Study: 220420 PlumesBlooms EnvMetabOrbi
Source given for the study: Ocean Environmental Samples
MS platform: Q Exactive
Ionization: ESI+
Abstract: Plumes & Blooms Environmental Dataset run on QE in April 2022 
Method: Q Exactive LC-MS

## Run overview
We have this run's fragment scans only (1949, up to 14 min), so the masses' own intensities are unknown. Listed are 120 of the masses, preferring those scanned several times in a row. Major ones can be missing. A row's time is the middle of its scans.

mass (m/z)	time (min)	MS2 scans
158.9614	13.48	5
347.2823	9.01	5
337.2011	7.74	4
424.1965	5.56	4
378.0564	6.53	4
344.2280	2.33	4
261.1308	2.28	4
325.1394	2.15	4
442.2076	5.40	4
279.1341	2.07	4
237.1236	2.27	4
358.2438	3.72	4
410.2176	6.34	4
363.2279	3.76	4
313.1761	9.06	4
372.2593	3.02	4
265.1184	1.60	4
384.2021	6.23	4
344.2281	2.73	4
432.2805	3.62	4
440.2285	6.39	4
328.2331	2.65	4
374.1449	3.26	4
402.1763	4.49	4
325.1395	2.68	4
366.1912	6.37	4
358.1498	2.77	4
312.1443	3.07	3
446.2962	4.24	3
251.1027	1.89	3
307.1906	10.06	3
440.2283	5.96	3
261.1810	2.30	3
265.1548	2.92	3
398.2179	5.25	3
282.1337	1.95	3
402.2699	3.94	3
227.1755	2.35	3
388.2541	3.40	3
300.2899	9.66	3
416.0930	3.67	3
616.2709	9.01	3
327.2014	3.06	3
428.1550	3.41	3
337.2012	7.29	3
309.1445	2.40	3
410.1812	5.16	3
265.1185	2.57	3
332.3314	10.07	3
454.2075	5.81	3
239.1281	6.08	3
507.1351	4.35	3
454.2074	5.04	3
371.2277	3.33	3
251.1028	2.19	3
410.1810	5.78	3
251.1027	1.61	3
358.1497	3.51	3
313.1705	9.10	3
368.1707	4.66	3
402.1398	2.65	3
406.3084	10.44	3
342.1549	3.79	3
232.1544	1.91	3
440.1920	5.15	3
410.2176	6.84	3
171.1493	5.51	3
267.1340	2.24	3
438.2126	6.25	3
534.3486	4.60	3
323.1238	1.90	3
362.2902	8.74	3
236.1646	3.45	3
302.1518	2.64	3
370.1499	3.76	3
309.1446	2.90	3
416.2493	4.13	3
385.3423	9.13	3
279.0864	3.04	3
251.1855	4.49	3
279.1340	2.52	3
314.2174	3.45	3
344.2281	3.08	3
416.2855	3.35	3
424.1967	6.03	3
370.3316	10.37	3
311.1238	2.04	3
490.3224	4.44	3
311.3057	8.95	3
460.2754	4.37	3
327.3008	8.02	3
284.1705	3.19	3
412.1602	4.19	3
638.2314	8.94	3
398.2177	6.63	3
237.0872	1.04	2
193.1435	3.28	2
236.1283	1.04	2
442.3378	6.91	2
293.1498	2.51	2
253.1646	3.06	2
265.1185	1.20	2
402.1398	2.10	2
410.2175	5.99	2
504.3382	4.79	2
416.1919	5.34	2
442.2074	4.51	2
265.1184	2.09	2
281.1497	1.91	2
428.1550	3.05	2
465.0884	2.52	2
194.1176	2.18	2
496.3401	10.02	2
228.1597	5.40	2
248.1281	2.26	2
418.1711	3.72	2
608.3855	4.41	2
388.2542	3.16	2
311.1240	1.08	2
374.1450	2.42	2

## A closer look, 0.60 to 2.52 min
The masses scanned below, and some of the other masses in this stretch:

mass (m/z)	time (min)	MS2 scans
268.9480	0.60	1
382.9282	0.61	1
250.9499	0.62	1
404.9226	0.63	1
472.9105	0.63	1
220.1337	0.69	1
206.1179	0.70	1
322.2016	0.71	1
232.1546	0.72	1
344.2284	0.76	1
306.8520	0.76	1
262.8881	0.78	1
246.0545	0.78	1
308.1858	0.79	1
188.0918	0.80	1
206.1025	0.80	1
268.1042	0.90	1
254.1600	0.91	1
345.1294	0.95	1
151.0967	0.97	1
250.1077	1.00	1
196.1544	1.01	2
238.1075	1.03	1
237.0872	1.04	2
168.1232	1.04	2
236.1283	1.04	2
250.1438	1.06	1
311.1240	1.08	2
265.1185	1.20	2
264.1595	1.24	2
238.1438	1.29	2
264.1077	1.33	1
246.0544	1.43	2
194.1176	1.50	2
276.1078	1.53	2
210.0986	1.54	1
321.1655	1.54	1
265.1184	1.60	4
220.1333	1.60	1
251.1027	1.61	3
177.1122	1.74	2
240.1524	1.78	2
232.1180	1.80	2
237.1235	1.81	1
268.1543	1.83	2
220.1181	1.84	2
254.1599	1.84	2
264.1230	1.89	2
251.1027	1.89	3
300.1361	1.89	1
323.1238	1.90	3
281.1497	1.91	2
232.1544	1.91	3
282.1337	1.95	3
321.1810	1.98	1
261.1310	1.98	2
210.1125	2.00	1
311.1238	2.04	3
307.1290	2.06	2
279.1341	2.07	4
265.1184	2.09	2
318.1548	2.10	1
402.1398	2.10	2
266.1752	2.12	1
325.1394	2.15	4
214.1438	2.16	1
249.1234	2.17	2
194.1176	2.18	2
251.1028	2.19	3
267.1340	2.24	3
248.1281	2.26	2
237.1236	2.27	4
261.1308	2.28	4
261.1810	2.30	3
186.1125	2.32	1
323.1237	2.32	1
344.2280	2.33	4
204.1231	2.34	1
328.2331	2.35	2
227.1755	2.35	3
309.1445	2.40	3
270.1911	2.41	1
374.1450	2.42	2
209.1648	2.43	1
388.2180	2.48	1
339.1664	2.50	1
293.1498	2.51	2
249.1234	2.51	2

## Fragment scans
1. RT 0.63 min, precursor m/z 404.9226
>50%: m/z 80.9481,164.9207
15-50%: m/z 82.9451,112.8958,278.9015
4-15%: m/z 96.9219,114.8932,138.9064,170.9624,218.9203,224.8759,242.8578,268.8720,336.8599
Reads as inorganic or metal-containing ion.

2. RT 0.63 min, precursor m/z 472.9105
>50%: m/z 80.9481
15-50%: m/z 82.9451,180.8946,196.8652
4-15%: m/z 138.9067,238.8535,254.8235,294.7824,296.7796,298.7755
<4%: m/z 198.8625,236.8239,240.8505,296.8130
Reads as inorganic or metal-containing ion.

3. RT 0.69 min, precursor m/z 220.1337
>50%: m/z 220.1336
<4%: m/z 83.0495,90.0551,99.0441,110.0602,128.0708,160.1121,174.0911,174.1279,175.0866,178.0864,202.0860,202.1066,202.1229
Best ion formula, uncertain: C13H18NO2+.
Peak formulas, by exact mass: m/z 83.0495 C5H7O+ | m/z 90.0551 C3H8NO2+ | m/z 99.0441 C5H7O2+ | m/z 110.0602 C6H8NO+ | m/z 128.0708 C6H10NO2+ loss of C7H8 | m/z 160.1121 C11H14N+ loss of C2H4O2 | m/z 174.0911 C11H12NO+ loss of C2H6O | m/z 174.1279 C12H16N+ loss of CH2O2 | m/z 178.0864 C10H12NO2+ loss of C3H6 | m/z 202.1229 C13H16NO+ loss of H2O | m/z 220.1336 C13H18NO2+ (precursor)

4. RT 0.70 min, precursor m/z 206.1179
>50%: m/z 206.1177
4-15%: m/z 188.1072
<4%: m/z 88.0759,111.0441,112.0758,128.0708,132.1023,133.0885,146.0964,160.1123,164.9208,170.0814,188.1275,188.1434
Ion formula C12H16NO2+; adduct and structure open.
Peak formulas, by exact mass: m/z 88.0759 C4H10NO+ | m/z 111.0441 C6H7O2+ loss of C6H9N | m/z 112.0758 C6H10NO+ loss of C6H6O | m/z 128.0708 C6H10NO2+ loss of C6H6 | m/z 146.0964 C10H12N+ loss of C2H4O2 | m/z 160.1123 C11H14N+ loss of CH2O2 | m/z 188.1072 C12H14NO+ loss of H2O | m/z 206.1177 C12H16NO2+ (precursor)

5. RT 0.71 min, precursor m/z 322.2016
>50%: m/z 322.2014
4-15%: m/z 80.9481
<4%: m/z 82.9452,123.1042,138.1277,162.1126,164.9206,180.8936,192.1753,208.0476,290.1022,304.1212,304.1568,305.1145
Best ion formula, uncertain: C18H28NO4+. A better scan would help confirm this.

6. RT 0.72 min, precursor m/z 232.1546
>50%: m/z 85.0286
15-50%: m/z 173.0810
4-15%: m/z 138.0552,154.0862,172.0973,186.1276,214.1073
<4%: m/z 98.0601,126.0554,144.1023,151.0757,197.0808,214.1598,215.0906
acylcarnitine; CAR 4:0; C11H21NO4; [M+H]+. Branching and the place of the chain on the backbone are not determined.
Peak formulas, by exact mass: m/z 85.0286 C4H5O2+ | m/z 154.0862 C8H12NO2+ | m/z 172.0973 C8H14NO3+ loss of C3H8O | m/z 173.0810 C8H13O4+ loss of C3H9N

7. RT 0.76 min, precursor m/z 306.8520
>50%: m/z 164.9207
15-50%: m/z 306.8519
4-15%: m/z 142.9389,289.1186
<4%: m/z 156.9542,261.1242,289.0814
Reads as inorganic or metal-containing ion.

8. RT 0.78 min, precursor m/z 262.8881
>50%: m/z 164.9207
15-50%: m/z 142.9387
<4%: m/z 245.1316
Reads as inorganic or metal-containing ion.

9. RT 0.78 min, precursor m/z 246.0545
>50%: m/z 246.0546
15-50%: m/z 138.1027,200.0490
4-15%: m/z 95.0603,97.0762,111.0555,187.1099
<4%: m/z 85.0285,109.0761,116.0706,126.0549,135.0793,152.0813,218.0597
Best ion formula, uncertain: C8H12N3O4S+.
Peak formulas, by exact mass: m/z 85.0285 C4H5O2+ | m/z 95.0603 C5H7N2+ | m/z 97.0762 C5H9N2+ | m/z 109.0761 C6H9N2+ | m/z 111.0555 C5H7N2O+ | m/z 116.0706 C5H10NO2+ | m/z 126.0549 C6H8NO2+ | m/z 138.1027 C7H12N3+ | m/z 152.0813 C7H10N3O+ loss of CH2O3S | m/z 200.0490 C7H10N3O2S+ loss of CH2O2 | m/z 218.0597 C7H12N3O3S+ loss of CO | m/z 246.0546 C8H12N3O4S+ (precursor)

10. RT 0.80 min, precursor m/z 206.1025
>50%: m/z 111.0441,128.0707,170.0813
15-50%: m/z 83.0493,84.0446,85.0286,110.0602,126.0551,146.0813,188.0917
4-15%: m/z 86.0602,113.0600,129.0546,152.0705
Ion C8H16NO5+, likely [M+H]+ of C8H15NO5; structure open.
Peak formulas, by exact mass: m/z 83.0493 C5H7O+ | m/z 84.0446 C4H6NO+ | m/z 85.0286 C4H5O2+ | m/z 86.0602 C4H8NO+ | m/z 110.0602 C6H8NO+ | m/z 111.0441 C6H7O2+ | m/z 113.0600 C6H9O2+ loss of C2H7NO3 | m/z 126.0551 C6H8NO2+ | m/z 128.0707 C6H10NO2+ loss of C2H6O3 | m/z 129.0546 C6H9O3+ loss of C2H7NO2 | m/z 146.0813 C6H12NO3+ loss of C2H4O2 | m/z 152.0705 C8H10NO2+ loss of 3 H2O | m/z 170.0813 C8H12NO3+ loss of 2 H2O | m/z 188.0917 C8H14NO4+ loss of H2O

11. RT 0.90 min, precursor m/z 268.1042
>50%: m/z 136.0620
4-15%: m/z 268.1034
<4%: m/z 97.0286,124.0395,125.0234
Likely Adenosine, Nc1ncnc2c1ncn2C1OC(CO)C(O)C1O (C10H13N5O4, [M+H]+).
Peak formulas, by exact mass: m/z 136.0620 C5H6N5+ protonated adenine | m/z 268.1034 C10H14N5O4+ (precursor)
Possible structures for C10H13N5O4 [M+H]+ (probability): 80% Adenosine, Nc1ncnc2c1ncn2C1OC(CO)C(O)C1O | 20% none of these

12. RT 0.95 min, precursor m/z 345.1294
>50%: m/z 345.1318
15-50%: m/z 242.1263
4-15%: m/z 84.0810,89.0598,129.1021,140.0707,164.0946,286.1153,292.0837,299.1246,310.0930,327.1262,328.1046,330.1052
Mass differences fit H2O + NH3 to 310.0930, CH2O2 to 299.1246. Small ions: 140.0707 C7H10NO2+, 129.1021 C6H13N2O+, 89.0598 C4H9O2+, 84.0810 C5H10N+. No formula scored well. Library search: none.

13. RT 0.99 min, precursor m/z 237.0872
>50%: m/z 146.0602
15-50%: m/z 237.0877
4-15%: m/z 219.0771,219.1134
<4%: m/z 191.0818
Ion formula C11H13N2O4+; adduct and structure open.
Peak formulas, by exact mass: m/z 146.0602 C9H8NO+ loss of C2H5NO3 | m/z 219.0771 C11H11N2O3+ loss of H2O | m/z 237.0877 C11H13N2O4+ (precursor)
Possible structures for C11H12N2O4 [M+H]+ (probability): 34% 3-(3-hydroxy-2-oxo-2,3-dihydro-1H-indol-3-yl)-alanine, NC(CC1(O)C(=O)Nc2ccccc21)C(=O)O | 6% O=C(O)C(Cc1c[nH]c2ccc(O)cc12)NO | 4% Formylkynurenine, NC(CC(=O)c1ccccc1NC=O)C(=O)O | 56% none of these

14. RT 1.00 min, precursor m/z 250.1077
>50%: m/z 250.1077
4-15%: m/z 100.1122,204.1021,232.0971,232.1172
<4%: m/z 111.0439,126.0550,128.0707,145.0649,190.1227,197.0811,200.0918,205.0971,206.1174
Ion formula C13H16NO4+; adduct and structure open.
Peak formulas, by exact mass: m/z 111.0439 C6H7O2+ | m/z 126.0550 C6H8NO2+ | m/z 128.0707 C6H10NO2+ | m/z 145.0649 C10H9O+ | m/z 197.0811 C10H13O4+ loss of C3H3N | m/z 200.0918 C9H14NO4+ loss of C4H2 | m/z 204.1021 C12H14NO2+ loss of CH2O2 | m/z 206.1174 C12H16NO2+ loss of CO2 | m/z 232.0971 C13H14NO3+ loss of H2O | m/z 250.1077 C13H16NO4+ (precursor)

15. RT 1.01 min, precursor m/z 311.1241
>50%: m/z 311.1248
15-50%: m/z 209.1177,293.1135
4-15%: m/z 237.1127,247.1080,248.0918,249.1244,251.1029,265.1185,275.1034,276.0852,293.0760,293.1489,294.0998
Ion C14H19N2O6+, likely [M+H]+ of C14H18N2O6; structure open.
Peak formulas, by exact mass: m/z 209.1177 C12H17O3+ | m/z 237.1127 C13H17O4+ loss of CH2N2O2 | m/z 247.1080 C13H15N2O3+ loss of CH2O2 + H2O | m/z 248.0918 C13H14NO4+ loss of CH5NO2 | m/z 249.1244 C13H17N2O3+ loss of CH2O3 | m/z 251.1029 C12H15N2O4+ loss of C2H4O2 | m/z 265.1185 C13H17N2O4+ loss of CH2O2 | m/z 275.1034 C14H15N2O4+ loss of 2 H2O | m/z 293.1135 C14H17N2O5+ loss of H2O | m/z 311.1248 C14H19N2O6+ (precursor)

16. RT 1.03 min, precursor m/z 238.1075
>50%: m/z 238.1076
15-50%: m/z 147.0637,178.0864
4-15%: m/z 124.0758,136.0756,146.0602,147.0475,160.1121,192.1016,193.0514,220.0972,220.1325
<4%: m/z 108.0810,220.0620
Ion formula C12H16NO4+; adduct and structure open.
Peak formulas, by exact mass: m/z 108.0810 C7H10N+ | m/z 124.0758 C7H10NO+ | m/z 136.0756 C8H10NO+ | m/z 146.0602 C9H8NO+ loss of C3H8O3 | m/z 160.1121 C11H14N+ loss of CH2O4 | m/z 178.0864 C10H12NO2+ loss of C2H4O2 | m/z 192.1016 C11H14NO2+ loss of CH2O2 | m/z 220.0972 C12H14NO3+ loss of H2O | m/z 238.1076 C12H16NO4+ (precursor)

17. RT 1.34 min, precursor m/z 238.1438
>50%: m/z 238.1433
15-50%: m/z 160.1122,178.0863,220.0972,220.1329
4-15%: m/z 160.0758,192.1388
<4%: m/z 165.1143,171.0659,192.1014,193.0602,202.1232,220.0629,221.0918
Ion C13H20NO3+, likely [M+H]+ of C13H19NO3; structure open.
Peak formulas, by exact mass: m/z 160.0758 C10H10NO+ | m/z 160.1122 C11H14N+ loss of C2H6O3 | m/z 165.1143 C10H15NO+• | m/z 178.0863 C10H12NO2+ loss of C3H8O | m/z 192.1014 C11H14NO2+ loss of C2H6O | m/z 192.1388 C12H18NO+ loss of CH2O2 | m/z 202.1232 C13H16NO+ loss of 2 H2O | m/z 220.1329 C13H18NO2+ loss of H2O | m/z 238.1433 C13H20NO3+ (precursor)

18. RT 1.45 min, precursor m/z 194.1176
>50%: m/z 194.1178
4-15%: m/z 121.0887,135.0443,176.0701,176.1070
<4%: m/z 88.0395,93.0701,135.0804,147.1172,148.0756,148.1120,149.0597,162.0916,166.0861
Ion C11H16NO2+, likely [M+H]+ of C11H15NO2; structure open.
Peak formulas, by exact mass: m/z 88.0395 C3H6NO2+ | m/z 93.0701 C7H9+ | m/z 121.0887 C8H11N+• | m/z 135.0443 C8H7O2+ loss of C3H9N | m/z 135.0804 C9H11O+ loss of C2H5NO | m/z 148.0756 C9H10NO+ loss of C2H6O | m/z 148.1120 C10H14N+ loss of CH2O2 | m/z 149.0597 C9H9O2+ loss of C2H7N | m/z 162.0916 C10H12NO+ loss of CH4O | m/z 166.0861 C9H12NO2+ loss of C2H4 | m/z 176.1070 C11H14NO+ loss of H2O | m/z 194.1178 C11H16NO2+ (precursor)

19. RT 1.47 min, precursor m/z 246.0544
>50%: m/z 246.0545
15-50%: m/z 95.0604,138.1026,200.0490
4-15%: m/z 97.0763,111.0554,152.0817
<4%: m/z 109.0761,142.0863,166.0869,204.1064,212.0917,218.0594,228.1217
Best ion formula, uncertain: C8H12N3O4S+.
Peak formulas, by exact mass: m/z 95.0604 C5H7N2+ | m/z 97.0763 C5H9N2+ | m/z 109.0761 C6H9N2+ | m/z 111.0554 C5H7N2O+ | m/z 138.1026 C7H12N3+ | m/z 142.0863 C7H12NO2+ | m/z 152.0817 C7H10N3O+ loss of CH2O3S | m/z 200.0490 C7H10N3O2S+ loss of CH2O2 | m/z 218.0594 C7H12N3O3S+ loss of CO | m/z 246.0545 C8H12N3O4S+ (precursor)

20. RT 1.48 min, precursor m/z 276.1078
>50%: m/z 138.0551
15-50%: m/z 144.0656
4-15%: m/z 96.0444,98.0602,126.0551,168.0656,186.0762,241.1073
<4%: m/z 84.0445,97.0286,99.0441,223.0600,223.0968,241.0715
Ion formula C11H18NO7+; adduct and structure open. Likely class: Organooxygen compounds.
Peak formulas, by exact mass: m/z 96.0444 C5H6NO+ | m/z 98.0602 C5H8NO+ | m/z 126.0551 C6H8NO2+ | m/z 138.0551 C7H8NO2+ | m/z 144.0656 C6H10NO3+ | m/z 168.0656 C8H10NO3+ | m/z 186.0762 C8H12NO4+ loss of C3H6O3

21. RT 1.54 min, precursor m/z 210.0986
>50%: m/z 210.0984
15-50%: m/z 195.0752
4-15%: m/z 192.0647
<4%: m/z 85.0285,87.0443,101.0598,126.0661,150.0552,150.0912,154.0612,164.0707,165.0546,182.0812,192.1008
Ion C8H12N5O2+, likely [M+H]+ of C8H11N5O2; structure open.
Peak formulas, by exact mass: m/z 85.0285 C4H5O2+ | m/z 87.0443 C4H7O2+ | m/z 101.0598 C5H9O2+ | m/z 126.0661 C5H8N3O+ loss of C3H4N2O | m/z 154.0612 C6H8N3O2+ loss of C2H4N2 | m/z 192.0647 C8H8N4O2+• | m/z 195.0752 C7H9N5O2+• | m/z 210.0984 C8H12N5O2+ (precursor)

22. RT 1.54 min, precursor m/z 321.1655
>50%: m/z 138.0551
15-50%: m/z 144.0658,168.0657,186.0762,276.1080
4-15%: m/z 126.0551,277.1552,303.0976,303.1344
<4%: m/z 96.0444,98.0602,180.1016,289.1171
Ion formula C13H25N2O7+; adduct and structure open. Likely class: Organooxygen compounds.
Peak formulas, by exact mass: m/z 126.0551 C6H8NO2+ | m/z 138.0551 C7H8NO2+ | m/z 144.0658 C6H10NO3+ | m/z 168.0657 C8H10NO3+ | m/z 186.0762 C8H12NO4+ | m/z 276.1080 C11H18NO7+ loss of C2H7N

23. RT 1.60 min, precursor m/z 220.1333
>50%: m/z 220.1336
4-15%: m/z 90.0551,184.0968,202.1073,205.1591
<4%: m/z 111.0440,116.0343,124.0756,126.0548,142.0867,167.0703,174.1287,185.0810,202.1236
Ion formula C13H18NO2+; adduct and structure open.
Peak formulas, by exact mass: m/z 90.0551 C3H8NO2+ | m/z 111.0440 C6H7O2+ | m/z 124.0756 C7H10NO+ loss of C6H8O | m/z 126.0548 C6H8NO2+ loss of C7H10 | m/z 142.0867 C7H12NO2+ loss of C6H6 | m/z 174.1287 C12H16N+ loss of CH2O2 | m/z 202.1236 C13H16NO+ loss of H2O | m/z 220.1336 C13H18NO2+ (precursor)

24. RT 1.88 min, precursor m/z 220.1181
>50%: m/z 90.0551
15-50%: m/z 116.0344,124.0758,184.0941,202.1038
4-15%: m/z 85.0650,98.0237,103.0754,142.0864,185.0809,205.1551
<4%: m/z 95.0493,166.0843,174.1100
[M+H]+ of pantothenic acid (C9H17NO5); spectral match. O=C(NCCC(=O)O)C(O)C(C)(C)CO.
Peak formulas, by exact mass: m/z 85.0650 C5H9O+ | m/z 90.0551 C3H8NO2+ | m/z 95.0493 C6H7O+ | m/z 98.0237 C4H4NO2+ | m/z 103.0754 C5H11O2+ (piece *C(O)C(C)(C)CO) | m/z 116.0344 C4H6NO3+ (piece *C(=O)NCCC(=O)O) | m/z 124.0758 C7H10NO+ | m/z 142.0864 C7H12NO2+ loss of C2H6O3

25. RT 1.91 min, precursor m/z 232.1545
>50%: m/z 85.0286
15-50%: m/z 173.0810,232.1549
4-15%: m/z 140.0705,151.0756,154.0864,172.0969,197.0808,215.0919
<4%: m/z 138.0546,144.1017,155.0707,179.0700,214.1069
acylcarnitine; CAR 4:0; C11H21NO4; [M+H]+.
Peak formulas, by exact mass: m/z 85.0286 C4H5O2+ | m/z 151.0756 C9H11O2+ | m/z 154.0864 C8H12NO2+ | m/z 172.0969 C8H14NO3+ loss of C3H8O | m/z 173.0810 C8H13O4+ loss of C3H9N | m/z 232.1549 C11H22NO4+ (precursor)

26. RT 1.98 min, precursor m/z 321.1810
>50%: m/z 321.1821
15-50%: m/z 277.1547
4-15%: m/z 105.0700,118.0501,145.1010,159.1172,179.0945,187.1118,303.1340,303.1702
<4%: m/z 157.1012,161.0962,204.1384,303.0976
Best ion formula, uncertain: C17H25N2O4+.
Peak formulas, by exact mass: m/z 105.0700 C8H9+ | m/z 118.0501 C4H8NO3+ | m/z 145.1010 C11H13+ | m/z 157.1012 C12H13+ | m/z 159.1172 C12H15+ | m/z 161.0962 C11H13O+ | m/z 179.0945 C10H13NO2+• | m/z 187.1118 C13H15O+ | m/z 204.1384 C13H18NO+ | m/z 277.1547 C15H21N2O3+ loss of C2H4O | m/z 303.1702 C17H23N2O3+ loss of H2O | m/z 321.1821 C17H25N2O4+ (precursor)

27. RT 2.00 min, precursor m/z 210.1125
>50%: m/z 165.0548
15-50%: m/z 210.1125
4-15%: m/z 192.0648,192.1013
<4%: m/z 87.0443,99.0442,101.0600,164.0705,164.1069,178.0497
Ion C11H16NO3+, likely [M+H]+ of C11H15NO3; structure open.
Peak formulas, by exact mass: m/z 165.0548 C9H9O3+ loss of C2H7N | m/z 192.1013 C11H14NO2+ loss of H2O | m/z 210.1125 C11H16NO3+ (precursor)

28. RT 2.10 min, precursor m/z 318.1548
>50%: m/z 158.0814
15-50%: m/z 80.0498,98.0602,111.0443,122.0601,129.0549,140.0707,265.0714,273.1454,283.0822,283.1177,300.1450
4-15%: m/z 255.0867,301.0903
Ion formula C14H24NO7+; adduct and structure open.
Peak formulas, by exact mass: m/z 80.0498 C5H6N+ | m/z 98.0602 C5H8NO+ | m/z 111.0443 C6H7O2+ | m/z 122.0601 C7H8NO+ | m/z 129.0549 C6H9O3+ | m/z 140.0707 C7H10NO2+ | m/z 158.0814 C7H12NO3+ | m/z 255.0867 C12H15O6+ | m/z 283.1177 C14H19O6+ loss of H2O + NH3 | m/z 300.1450 C14H22NO6+ loss of H2O

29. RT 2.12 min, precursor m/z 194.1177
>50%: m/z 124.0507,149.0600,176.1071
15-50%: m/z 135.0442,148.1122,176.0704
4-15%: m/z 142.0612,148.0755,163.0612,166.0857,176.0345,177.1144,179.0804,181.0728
Ion formula C11H16NO2+; adduct and structure open.
Peak formulas, by exact mass: m/z 135.0442 C8H7O2+ loss of C3H9N | m/z 148.0755 C9H10NO+ loss of C2H6O | m/z 148.1122 C10H14N+ loss of CH2O2 | m/z 149.0600 C9H9O2+ loss of C2H7N | m/z 166.0857 C9H12NO2+ loss of C2H4 | m/z 176.1071 C11H14NO+ loss of H2O

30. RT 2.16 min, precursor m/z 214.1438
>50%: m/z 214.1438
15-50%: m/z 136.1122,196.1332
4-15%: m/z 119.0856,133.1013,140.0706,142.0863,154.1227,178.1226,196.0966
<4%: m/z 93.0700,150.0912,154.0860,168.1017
Ion formula C11H20NO3+; adduct and structure open.
Peak formulas, by exact mass: m/z 93.0700 C7H9+ | m/z 119.0856 C9H11+ | m/z 133.1013 C10H13+ | m/z 136.1122 C9H14N+ loss of C2H6O3 | m/z 140.0706 C7H10NO2+ loss of C4H10O | m/z 142.0863 C7H12NO2+ loss of C4H8O | m/z 150.0912 C9H12NO+ | m/z 154.0860 C8H12NO2+ loss of C3H8O | m/z 154.1227 C9H16NO+ loss of C2H4O2 | m/z 168.1017 C9H14NO2+ loss of C2H6O | m/z 178.1226 C11H16NO+ loss of 2 H2O | m/z 196.1332 C11H18NO2+ loss of H2O | m/z 214.1438 C11H20NO3+ (precursor)

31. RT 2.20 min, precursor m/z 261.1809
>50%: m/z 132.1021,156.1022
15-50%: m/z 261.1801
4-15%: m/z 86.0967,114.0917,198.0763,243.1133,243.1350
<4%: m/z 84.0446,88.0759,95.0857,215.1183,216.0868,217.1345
Ion formula C12H25N2O4+; adduct and structure open.
Peak formulas, by exact mass: m/z 86.0967 C5H12N+ | m/z 114.0917 C6H12NO+ | m/z 132.1021 C6H14NO2+ | m/z 156.1022 C8H14NO2+ | m/z 261.1801 C12H25N2O4+ (precursor)

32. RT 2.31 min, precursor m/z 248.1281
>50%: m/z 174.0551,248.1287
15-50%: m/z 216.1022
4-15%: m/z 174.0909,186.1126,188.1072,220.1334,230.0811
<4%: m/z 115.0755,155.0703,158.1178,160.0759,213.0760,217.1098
Ion C14H18NO3+, likely [M+H]+ of C14H17NO3; structure open.
Peak formulas, by exact mass: m/z 115.0755 C6H11O2+ | m/z 174.0551 C10H8NO2+ loss of C4H10O | m/z 174.0909 C11H12NO+ loss of C3H6O2 | m/z 188.1072 C12H14NO+ loss of C2H4O2 | m/z 216.1022 C13H14NO2+ loss of CH4O | m/z 220.1334 C13H18NO2+ loss of CO | m/z 248.1287 C14H18NO3+ (precursor)

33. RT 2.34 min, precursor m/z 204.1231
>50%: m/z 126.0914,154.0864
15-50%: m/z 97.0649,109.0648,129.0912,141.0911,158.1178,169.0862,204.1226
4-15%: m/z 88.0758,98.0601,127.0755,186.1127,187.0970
Ion formula C9H18NO4+; adduct and structure open.
Peak formulas, by exact mass: m/z 97.0649 C6H9O+ | m/z 109.0648 C7H9O+ | m/z 127.0755 C7H11O2+ loss of C2H7NO2 | m/z 129.0912 C7H13O2+ loss of C2H5NO2 | m/z 141.0911 C8H13O2+ loss of CH5NO2 | m/z 154.0864 C8H12NO2+ | m/z 158.1178 C8H16NO2+ loss of CH2O2 | m/z 169.0862 C9H13O3+ loss of H2O + NH3 | m/z 186.1127 C9H16NO3+ loss of H2O | m/z 187.0970 C9H15O4+ loss of NH3 | m/z 204.1226 C9H18NO4+ (precursor)

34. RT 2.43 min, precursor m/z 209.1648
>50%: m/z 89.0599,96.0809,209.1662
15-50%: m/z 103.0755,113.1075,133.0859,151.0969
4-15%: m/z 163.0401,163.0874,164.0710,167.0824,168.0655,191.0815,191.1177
Ion formula C12H21N2O+; adduct and structure open. Another ion of the same compound would help confirm this.

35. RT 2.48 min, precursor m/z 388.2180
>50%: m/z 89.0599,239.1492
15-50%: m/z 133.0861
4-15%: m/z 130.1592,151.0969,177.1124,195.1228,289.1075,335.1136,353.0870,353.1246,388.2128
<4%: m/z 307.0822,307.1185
Ion C15H34NO10+, likely [M+NH4]+ of C15H30O10; structure open.
Peak formulas, by exact mass: m/z 89.0599 C4H9O2+ | m/z 133.0861 C6H13O3+ | m/z 151.0969 C6H15O4+ | m/z 177.1124 C8H17O4+ | m/z 195.1228 C8H19O5+ | m/z 239.1492 C10H23O6+

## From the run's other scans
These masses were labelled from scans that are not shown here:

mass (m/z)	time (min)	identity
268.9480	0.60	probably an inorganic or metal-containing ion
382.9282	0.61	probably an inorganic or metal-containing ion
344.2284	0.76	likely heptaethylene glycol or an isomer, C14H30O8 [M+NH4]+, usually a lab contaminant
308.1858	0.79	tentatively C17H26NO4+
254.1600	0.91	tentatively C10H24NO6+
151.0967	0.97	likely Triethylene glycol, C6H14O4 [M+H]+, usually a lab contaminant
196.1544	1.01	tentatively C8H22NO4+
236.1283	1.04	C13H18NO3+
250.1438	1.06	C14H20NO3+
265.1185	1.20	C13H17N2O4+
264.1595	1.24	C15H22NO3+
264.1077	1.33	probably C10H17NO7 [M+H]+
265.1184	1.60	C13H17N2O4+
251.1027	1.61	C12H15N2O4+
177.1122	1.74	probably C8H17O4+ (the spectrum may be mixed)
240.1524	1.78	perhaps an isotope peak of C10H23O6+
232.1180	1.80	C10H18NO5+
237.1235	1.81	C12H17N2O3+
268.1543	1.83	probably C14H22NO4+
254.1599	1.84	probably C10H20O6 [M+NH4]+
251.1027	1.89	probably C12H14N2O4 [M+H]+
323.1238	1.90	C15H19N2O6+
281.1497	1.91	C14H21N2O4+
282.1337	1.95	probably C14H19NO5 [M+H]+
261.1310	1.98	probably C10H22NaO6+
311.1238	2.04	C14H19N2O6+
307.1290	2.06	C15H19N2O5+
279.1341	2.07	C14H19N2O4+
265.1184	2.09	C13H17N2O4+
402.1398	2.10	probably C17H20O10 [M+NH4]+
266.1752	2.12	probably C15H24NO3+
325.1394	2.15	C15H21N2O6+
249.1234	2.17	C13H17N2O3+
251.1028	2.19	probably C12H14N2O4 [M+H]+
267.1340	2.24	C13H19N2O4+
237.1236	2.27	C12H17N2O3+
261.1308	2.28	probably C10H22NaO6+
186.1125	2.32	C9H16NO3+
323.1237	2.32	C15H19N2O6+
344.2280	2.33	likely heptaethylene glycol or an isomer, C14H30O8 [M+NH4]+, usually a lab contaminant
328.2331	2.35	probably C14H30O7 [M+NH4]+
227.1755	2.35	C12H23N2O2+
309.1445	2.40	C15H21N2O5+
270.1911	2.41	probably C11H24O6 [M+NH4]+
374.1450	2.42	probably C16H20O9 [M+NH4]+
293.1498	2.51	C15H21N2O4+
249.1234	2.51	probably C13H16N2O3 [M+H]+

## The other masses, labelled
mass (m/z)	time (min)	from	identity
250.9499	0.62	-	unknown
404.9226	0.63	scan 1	probably an inorganic or metal-containing ion
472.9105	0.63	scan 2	probably an inorganic or metal-containing ion
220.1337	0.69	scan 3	tentatively C13H18NO2+
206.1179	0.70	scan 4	C12H16NO2+
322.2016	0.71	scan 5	tentatively C18H28NO4+
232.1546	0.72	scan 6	CAR 4:0, C11H21NO4 [M+H]+
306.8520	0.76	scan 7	probably an inorganic or metal-containing ion
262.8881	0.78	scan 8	probably an inorganic or metal-containing ion
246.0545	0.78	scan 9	tentatively C8H12N3O4S+
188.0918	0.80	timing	probably [M+H-H2O]+ of the molecule that gives 206.1025 (C8H15NO5)
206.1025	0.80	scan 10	probably C8H15NO5 [M+H]+
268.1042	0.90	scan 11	likely Adenosine, C10H13N5O4 [M+H]+
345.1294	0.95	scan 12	unknown
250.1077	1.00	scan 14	C13H16NO4+
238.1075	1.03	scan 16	C12H16NO4+
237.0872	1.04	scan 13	C11H13N2O4+
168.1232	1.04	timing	probably [M+NH4]+ of the molecule that gives 151.0967 (likely Triethylene glycol), usually a lab contaminant
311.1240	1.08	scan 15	probably C14H18N2O6 [M+H]+
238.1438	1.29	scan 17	probably C13H19NO3 [M+H]+
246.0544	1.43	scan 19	tentatively C8H12N3O4S+
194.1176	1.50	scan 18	probably C11H15NO2 [M+H]+
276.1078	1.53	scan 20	C11H18NO7+
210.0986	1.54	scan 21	probably C8H11N5O2 [M+H]+
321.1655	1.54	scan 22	C13H25N2O7+
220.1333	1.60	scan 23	C13H18NO2+
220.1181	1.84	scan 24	putatively pantothenic acid, C9H17NO5 [M+H]+
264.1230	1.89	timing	probably [M+H-H2O]+ of the molecule that gives 282.1337 (C14H19NO5)
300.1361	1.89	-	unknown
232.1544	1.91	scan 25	CAR 4:0, C11H21NO4 [M+H]+
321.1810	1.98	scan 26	tentatively C17H25N2O4+
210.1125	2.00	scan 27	probably C11H15NO3 [M+H]+
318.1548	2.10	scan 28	C14H24NO7+
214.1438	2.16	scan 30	C11H20NO3+
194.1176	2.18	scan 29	C11H16NO2+
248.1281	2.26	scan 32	probably C14H17NO3 [M+H]+
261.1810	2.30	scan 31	C12H25N2O4+
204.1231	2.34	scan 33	C9H18NO4+
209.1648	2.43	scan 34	probably C12H21N2O+
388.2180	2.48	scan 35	probably C15H30O10 [M+NH4]+
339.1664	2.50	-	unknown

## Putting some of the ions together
- At 0.80 min, 2 masses probably come from one molecule, C8H15NO5: 206.1025 [M+H]+ and 188.0918 [M+H-H2O]+.
- At 0.97 min, 2 masses probably come from one molecule, likely Triethylene glycol (C6H14O4), usually a lab contaminant: 151.0967 [M+H]+ and 168.1232 [M+NH4]+.
- At 1.95 min, 2 masses probably come from one molecule, C14H19NO5: 282.1337 [M+H]+ and 264.1230 [M+H-H2O]+.